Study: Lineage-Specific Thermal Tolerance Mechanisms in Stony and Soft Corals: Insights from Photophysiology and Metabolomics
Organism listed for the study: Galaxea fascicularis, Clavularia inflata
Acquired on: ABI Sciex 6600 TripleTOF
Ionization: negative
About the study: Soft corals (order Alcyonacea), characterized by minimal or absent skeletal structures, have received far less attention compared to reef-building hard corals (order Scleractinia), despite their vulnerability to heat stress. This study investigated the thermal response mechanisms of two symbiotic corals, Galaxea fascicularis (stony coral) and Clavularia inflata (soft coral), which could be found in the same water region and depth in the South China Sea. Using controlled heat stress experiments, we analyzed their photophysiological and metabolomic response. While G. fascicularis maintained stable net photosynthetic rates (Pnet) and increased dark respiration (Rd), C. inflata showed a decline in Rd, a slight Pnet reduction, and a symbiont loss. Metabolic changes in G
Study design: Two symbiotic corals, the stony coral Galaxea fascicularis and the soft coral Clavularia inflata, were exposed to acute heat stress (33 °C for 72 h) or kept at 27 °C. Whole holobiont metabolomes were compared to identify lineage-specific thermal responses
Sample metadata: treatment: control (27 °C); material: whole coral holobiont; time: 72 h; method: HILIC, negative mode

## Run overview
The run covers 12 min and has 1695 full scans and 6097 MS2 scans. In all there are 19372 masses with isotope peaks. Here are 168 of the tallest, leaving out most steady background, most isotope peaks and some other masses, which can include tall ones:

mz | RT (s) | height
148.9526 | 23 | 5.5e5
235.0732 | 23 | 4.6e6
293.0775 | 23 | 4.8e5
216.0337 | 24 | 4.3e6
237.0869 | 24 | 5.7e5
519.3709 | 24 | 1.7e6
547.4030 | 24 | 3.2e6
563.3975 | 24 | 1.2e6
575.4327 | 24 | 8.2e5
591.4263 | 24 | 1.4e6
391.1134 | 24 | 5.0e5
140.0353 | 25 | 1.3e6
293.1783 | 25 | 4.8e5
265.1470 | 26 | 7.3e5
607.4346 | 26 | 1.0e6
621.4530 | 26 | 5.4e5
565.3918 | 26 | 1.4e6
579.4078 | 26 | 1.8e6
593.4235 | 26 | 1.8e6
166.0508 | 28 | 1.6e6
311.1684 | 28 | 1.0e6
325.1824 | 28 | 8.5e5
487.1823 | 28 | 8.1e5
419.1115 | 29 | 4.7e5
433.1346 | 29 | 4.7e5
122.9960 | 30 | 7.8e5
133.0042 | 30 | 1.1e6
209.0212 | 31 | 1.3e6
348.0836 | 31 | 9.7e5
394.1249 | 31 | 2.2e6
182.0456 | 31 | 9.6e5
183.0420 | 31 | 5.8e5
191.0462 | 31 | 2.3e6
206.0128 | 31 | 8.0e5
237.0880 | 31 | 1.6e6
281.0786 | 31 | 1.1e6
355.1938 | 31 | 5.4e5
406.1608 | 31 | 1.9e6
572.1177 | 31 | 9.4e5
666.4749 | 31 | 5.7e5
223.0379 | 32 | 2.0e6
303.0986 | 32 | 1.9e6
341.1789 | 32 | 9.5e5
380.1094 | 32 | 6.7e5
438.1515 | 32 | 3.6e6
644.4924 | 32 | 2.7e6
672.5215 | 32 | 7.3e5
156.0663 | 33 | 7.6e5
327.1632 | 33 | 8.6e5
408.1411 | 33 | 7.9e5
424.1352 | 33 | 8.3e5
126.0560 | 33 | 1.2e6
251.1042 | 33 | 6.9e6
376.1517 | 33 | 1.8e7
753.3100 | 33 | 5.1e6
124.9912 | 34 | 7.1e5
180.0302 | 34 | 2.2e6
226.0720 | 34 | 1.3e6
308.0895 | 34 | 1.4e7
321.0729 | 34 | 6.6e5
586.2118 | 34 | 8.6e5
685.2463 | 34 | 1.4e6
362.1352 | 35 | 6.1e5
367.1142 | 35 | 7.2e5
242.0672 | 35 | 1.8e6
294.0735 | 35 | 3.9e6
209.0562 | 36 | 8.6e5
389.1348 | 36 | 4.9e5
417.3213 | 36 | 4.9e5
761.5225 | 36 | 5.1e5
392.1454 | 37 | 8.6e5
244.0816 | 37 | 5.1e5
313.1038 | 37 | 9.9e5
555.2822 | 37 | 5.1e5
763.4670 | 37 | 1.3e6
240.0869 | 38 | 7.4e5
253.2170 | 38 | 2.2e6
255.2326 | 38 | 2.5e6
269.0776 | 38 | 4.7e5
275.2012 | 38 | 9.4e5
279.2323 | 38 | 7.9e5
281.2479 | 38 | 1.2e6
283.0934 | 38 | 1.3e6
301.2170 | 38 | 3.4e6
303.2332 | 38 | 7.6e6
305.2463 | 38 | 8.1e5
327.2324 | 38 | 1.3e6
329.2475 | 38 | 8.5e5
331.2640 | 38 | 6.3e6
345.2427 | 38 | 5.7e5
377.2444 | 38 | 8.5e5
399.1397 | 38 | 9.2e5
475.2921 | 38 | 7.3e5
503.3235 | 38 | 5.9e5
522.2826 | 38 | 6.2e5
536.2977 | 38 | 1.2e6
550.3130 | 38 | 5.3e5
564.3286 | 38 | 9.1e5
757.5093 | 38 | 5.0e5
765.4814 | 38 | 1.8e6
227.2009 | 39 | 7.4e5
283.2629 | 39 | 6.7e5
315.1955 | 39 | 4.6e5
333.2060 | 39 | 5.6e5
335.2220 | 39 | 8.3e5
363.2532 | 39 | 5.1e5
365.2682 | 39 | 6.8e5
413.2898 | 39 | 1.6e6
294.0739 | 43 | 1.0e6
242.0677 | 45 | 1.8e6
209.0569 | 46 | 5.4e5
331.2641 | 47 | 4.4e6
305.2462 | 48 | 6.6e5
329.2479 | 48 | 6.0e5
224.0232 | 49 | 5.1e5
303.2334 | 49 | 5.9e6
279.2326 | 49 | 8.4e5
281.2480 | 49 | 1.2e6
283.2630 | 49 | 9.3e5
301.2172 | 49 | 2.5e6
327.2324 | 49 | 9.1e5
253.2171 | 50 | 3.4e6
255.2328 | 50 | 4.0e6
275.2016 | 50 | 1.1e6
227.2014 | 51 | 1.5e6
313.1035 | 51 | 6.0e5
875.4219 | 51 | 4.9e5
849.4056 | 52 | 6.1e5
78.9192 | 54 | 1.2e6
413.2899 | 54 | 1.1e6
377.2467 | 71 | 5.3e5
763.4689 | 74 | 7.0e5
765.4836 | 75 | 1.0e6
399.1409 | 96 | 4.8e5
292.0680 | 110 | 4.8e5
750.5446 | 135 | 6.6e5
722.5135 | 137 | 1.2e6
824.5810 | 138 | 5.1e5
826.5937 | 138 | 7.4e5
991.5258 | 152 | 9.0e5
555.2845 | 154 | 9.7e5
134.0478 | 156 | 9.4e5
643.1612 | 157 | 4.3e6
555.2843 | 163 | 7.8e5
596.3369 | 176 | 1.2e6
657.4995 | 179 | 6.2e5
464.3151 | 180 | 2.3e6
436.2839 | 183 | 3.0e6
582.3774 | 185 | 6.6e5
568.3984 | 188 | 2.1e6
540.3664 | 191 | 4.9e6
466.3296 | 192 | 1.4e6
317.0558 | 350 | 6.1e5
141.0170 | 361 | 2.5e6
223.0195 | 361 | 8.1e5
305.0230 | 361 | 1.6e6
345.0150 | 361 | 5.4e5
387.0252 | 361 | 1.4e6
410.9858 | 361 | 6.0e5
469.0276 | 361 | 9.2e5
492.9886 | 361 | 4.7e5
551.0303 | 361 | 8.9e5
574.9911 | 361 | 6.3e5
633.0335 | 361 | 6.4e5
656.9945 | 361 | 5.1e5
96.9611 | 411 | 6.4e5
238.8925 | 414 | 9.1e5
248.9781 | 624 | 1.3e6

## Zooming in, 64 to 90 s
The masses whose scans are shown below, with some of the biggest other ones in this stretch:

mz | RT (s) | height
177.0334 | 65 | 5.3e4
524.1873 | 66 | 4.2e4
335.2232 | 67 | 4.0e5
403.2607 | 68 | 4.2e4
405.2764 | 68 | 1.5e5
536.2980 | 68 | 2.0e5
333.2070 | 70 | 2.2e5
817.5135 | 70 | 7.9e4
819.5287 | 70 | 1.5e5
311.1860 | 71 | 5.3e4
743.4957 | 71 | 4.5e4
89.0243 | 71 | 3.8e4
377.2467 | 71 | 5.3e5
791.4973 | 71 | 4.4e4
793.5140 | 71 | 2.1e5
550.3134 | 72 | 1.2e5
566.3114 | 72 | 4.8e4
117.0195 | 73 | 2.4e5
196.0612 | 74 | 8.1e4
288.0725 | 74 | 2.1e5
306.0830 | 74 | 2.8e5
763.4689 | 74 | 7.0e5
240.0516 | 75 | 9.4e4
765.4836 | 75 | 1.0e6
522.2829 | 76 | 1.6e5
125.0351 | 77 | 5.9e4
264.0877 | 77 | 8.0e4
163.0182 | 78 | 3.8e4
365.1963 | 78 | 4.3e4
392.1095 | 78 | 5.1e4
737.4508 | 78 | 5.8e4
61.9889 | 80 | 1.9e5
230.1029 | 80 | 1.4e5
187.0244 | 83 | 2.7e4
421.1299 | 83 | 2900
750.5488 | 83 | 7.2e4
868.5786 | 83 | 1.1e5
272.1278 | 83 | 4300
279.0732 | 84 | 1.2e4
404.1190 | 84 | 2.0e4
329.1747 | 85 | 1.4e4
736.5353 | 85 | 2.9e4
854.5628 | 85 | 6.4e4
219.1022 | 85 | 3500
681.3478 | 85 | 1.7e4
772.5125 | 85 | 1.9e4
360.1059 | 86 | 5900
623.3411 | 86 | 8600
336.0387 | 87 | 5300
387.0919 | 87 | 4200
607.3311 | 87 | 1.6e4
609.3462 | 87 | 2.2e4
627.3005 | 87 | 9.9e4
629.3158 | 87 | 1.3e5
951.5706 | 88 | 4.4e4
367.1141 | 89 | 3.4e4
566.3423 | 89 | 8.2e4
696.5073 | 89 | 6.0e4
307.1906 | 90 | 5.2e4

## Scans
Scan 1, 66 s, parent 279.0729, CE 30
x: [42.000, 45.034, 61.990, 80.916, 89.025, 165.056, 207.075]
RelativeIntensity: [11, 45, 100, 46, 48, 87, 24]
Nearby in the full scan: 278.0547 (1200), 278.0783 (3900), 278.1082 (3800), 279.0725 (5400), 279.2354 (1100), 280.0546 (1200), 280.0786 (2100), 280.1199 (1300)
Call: By mass alone: 45.034 C2H5O-. No formula scored well. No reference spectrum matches.

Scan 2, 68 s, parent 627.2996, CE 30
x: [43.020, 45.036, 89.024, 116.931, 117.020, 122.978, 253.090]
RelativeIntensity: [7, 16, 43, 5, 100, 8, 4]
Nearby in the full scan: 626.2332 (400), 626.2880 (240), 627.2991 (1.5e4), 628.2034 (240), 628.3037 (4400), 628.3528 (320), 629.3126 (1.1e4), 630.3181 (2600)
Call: By mass alone: 89.024 C3H5O3-, 45.036 C2H5O-, 43.020 C2H3O-. Commonly read as 89.024 (lactate), though other structures fit. No formula scored well. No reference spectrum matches.

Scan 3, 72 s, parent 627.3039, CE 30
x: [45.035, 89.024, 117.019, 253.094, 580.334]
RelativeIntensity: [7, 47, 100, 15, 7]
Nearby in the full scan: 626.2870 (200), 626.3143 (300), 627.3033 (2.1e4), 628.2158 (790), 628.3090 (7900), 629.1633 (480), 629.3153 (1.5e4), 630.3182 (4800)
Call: By mass alone: 89.024 C3H5O3-, 45.035 C2H5O-. Commonly read as 89.024 (lactate), though other structures fit. Candidate ion formulas, none certain: C35H48O8P-, score 0.39. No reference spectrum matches.

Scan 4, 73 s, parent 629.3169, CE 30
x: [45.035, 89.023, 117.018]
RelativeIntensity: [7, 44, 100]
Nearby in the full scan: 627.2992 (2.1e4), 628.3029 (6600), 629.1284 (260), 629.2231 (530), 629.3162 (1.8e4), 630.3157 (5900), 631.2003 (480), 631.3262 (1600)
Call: By mass alone: 89.023 C3H5O3-, 45.035 C2H5O-. Commonly read as 89.023 (lactate), though other structures fit. No formula scored well. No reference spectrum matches.

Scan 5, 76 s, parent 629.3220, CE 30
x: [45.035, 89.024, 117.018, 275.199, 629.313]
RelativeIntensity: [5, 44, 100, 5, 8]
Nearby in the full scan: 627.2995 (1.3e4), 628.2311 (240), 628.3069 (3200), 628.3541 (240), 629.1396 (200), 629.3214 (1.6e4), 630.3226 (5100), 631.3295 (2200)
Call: By mass alone: 89.024 C3H5O3-. Commonly read as 89.024 (lactate), though other structures fit. Candidate ion formulas, none certain: C37H45N2O7-, score 0.08. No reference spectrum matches.

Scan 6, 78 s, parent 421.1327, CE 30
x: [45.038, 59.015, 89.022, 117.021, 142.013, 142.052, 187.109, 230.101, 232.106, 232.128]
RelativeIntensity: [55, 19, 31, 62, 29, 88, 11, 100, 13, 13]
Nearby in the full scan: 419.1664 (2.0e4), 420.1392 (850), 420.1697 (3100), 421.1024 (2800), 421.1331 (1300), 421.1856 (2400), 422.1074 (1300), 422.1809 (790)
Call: By mass alone: 142.013 C5H4NO4-, 59.015 C2H3O2-. No formula scored well. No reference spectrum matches. The spectrum may be mixed.

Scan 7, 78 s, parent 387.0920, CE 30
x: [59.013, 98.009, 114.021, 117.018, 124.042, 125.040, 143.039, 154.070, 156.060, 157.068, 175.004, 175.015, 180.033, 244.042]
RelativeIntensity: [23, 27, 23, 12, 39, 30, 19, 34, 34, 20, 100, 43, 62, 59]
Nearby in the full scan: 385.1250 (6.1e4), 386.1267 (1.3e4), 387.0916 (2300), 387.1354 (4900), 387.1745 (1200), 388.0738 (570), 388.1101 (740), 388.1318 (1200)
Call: Composition C12H23N2O8S2-; not identified further. Estimated probability 0.92. Likely class: Carboxylic acids and derivatives. Another ion of the same compound would help confirm this.

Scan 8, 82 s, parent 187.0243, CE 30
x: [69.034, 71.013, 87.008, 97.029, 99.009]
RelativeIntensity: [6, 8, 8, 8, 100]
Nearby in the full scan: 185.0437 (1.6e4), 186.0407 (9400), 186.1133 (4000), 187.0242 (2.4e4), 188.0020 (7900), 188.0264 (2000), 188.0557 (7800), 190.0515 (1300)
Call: Composition C7H7O6-; not identified further. Estimated probability 1.00.

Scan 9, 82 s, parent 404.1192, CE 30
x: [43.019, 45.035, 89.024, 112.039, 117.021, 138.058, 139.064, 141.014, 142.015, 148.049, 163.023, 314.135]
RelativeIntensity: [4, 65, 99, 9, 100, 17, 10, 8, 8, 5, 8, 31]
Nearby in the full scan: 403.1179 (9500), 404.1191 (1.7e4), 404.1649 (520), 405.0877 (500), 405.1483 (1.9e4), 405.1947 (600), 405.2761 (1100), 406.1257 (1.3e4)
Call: Tentative composition C16H22NO11-. Estimated probability 0.69.

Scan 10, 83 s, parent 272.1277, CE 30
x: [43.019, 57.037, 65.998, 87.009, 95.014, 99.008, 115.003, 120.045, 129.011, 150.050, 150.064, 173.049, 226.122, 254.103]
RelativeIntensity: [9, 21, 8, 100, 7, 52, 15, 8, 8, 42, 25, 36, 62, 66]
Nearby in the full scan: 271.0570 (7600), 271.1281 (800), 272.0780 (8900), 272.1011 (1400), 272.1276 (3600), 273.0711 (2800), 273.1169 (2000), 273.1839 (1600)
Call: Neutral losses: CH2O2 to 226.122. Tentative composition C16H18NO3-. A better scan would help confirm this. Estimated probability 0.83. The spectrum may be mixed.

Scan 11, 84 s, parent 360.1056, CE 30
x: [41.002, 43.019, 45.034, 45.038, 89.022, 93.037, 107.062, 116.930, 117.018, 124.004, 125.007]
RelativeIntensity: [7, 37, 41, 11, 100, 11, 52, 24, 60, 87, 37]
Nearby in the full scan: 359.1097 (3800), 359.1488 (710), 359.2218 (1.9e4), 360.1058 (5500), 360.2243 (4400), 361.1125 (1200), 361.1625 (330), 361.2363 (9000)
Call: By mass alone: 45.034 C2H5O-, 43.019 C2H3O-, 41.002 C2HO-. No formula scored well. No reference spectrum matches.

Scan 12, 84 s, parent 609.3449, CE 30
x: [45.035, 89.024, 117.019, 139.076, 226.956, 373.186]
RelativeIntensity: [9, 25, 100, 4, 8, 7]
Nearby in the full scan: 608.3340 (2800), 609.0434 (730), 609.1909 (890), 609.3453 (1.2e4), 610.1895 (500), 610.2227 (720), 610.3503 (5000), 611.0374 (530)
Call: By mass alone: 89.024 C3H5O3-, 45.035 C2H5O-. Commonly read as 89.024 (lactate), though other structures fit. No formula scored well. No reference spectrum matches.

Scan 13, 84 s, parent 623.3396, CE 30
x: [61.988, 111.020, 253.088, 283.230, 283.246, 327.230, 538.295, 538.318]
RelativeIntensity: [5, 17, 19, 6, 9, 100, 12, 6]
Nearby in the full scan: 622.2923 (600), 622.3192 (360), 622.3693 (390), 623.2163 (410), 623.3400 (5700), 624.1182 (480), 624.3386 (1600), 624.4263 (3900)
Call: Tentative composition C33H51O11-. Another ion of the same compound would help confirm this. Estimated probability 0.52.

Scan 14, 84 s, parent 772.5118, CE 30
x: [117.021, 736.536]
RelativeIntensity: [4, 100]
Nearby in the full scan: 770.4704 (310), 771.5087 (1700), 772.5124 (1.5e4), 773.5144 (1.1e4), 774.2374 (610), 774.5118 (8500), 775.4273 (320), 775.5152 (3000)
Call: Neutral losses: HCl to 736.536. Tentatively the lipid HexCer 36:4;O3 (C42H75NO9, [M+Cl]-). Another ion of the same compound would help confirm this. Estimated probability 0.62.

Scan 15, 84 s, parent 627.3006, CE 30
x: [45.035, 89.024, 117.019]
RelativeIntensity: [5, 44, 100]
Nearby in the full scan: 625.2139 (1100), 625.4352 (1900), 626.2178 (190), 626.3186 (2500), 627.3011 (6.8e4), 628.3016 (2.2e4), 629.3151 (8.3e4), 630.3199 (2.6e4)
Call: By mass alone: 89.024 C3H5O3-. Commonly read as 89.024 (lactate), though other structures fit. Candidate ion formulas, none certain: C31H47O13-, score 0.60. Top candidate: [M-H]- of C31H48O13. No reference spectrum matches.

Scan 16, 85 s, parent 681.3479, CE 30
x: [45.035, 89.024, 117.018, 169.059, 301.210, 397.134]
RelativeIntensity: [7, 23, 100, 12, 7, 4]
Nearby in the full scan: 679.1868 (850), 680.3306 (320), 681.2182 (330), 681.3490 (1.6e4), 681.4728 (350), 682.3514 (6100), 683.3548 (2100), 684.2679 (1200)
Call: By mass alone: 89.024 C3H5O3-, 45.035 C2H5O-. Commonly read as 89.024 (lactate), though other structures fit. No formula scored well. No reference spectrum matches.

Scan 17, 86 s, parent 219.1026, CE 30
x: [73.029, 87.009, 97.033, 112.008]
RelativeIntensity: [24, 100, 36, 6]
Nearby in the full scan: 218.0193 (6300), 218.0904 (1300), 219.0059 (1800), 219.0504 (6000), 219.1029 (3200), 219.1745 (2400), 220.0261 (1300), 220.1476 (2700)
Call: Composition C13H15O3-; not identified further. Estimated probability 0.90.

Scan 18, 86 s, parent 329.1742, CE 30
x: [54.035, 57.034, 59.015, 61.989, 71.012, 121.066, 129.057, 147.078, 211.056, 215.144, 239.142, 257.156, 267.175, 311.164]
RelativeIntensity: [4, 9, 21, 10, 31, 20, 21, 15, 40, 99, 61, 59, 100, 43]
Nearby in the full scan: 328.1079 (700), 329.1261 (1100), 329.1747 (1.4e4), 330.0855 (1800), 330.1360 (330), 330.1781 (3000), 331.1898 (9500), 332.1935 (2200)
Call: Neutral losses: H2O to 311.164. Ion C20H25O4-, likely [M-H]- of C20H26O4; structure open. Estimated probability 0.79. Likely class: Fatty Acyls.

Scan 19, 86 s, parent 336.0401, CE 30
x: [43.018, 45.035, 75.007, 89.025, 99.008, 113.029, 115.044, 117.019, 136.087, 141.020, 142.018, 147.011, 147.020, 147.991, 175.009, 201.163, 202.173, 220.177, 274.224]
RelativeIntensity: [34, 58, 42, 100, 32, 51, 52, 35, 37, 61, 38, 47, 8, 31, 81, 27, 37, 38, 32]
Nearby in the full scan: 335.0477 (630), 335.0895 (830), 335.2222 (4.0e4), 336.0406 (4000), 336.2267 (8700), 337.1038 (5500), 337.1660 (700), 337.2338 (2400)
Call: By mass alone: 45.035 C2H5O-, 43.018 C2H3O-. No formula scored well. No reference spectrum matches. The spectrum may be mixed.

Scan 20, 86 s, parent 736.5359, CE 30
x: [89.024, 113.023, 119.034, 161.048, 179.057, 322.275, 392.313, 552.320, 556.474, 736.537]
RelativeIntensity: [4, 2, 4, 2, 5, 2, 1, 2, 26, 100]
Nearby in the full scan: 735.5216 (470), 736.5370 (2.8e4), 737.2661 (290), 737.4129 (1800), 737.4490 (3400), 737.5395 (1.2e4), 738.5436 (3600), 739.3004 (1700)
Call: Comes out with scan 14, and the two masses fit one molecule, C42H75NO9, as [M+Cl]- there and [M-H]- here. Neutral losses: C6H12O6 to 556.474. Likely the lipid HexCer 36:4;O3 (C42H75NO9, [M-H]-). Estimated probability 0.79.

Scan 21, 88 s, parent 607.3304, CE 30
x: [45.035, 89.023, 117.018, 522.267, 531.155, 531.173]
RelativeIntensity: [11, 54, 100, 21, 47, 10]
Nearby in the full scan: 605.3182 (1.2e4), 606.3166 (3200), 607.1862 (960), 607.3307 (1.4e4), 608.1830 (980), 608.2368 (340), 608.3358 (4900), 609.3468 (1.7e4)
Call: By mass alone: 89.023 C3H5O3-, 45.035 C2H5O-. Commonly read as 89.023 (lactate), though other structures fit. No formula scored well. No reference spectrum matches.

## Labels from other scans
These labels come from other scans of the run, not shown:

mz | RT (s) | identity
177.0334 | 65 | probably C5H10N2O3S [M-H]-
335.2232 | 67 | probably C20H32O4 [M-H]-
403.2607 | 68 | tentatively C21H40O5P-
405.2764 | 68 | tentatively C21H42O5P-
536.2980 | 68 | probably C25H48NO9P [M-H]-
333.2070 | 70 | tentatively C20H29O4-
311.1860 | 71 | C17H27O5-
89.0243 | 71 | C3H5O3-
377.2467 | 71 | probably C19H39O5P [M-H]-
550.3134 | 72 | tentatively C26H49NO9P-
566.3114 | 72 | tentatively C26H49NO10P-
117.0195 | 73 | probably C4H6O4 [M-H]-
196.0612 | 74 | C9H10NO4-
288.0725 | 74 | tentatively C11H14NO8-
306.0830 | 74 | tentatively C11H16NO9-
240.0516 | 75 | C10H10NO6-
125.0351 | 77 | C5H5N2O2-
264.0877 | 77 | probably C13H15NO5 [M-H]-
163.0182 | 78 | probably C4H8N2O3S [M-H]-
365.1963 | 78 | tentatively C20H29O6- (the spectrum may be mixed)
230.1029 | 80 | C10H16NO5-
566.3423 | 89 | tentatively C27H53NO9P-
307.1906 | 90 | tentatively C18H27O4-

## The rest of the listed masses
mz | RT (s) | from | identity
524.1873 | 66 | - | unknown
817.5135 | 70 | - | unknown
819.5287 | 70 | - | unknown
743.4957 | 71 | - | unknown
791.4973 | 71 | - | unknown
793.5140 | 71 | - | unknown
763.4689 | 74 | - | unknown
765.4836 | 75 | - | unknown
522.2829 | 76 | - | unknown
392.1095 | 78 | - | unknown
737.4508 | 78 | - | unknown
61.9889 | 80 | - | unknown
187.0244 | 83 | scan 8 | C7H7O6-
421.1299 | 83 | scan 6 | unknown
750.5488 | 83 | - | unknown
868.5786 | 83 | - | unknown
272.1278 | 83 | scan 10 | tentatively C16H18NO3- (the spectrum may be mixed)
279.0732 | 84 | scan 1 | unknown
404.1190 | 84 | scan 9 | tentatively C16H22NO11-
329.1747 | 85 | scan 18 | probably C20H26O4 [M-H]-
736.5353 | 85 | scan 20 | likely HexCer 36:4;O3, C42H75NO9 [M-H]-
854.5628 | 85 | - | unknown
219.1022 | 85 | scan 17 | C13H15O3-
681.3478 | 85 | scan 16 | unknown
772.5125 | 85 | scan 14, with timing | probably [M+Cl]- of the molecule that gives 736.5353 (likely HexCer 36:4;O3)
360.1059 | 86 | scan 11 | unknown
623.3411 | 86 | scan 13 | tentatively C33H51O11-
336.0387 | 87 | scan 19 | unknown
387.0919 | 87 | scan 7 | probably C12H23N2O8S2-
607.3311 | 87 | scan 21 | unknown
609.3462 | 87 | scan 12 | unknown
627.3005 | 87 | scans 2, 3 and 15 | unknown
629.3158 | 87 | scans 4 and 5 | unknown
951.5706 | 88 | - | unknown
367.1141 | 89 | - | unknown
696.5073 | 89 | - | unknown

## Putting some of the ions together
- At 85 s, 2 masses probably come from one molecule, likely HexCer 36:4;O3 (C42H75NO9): 736.5353 [M-H]- and 772.5125 [M+Cl]-.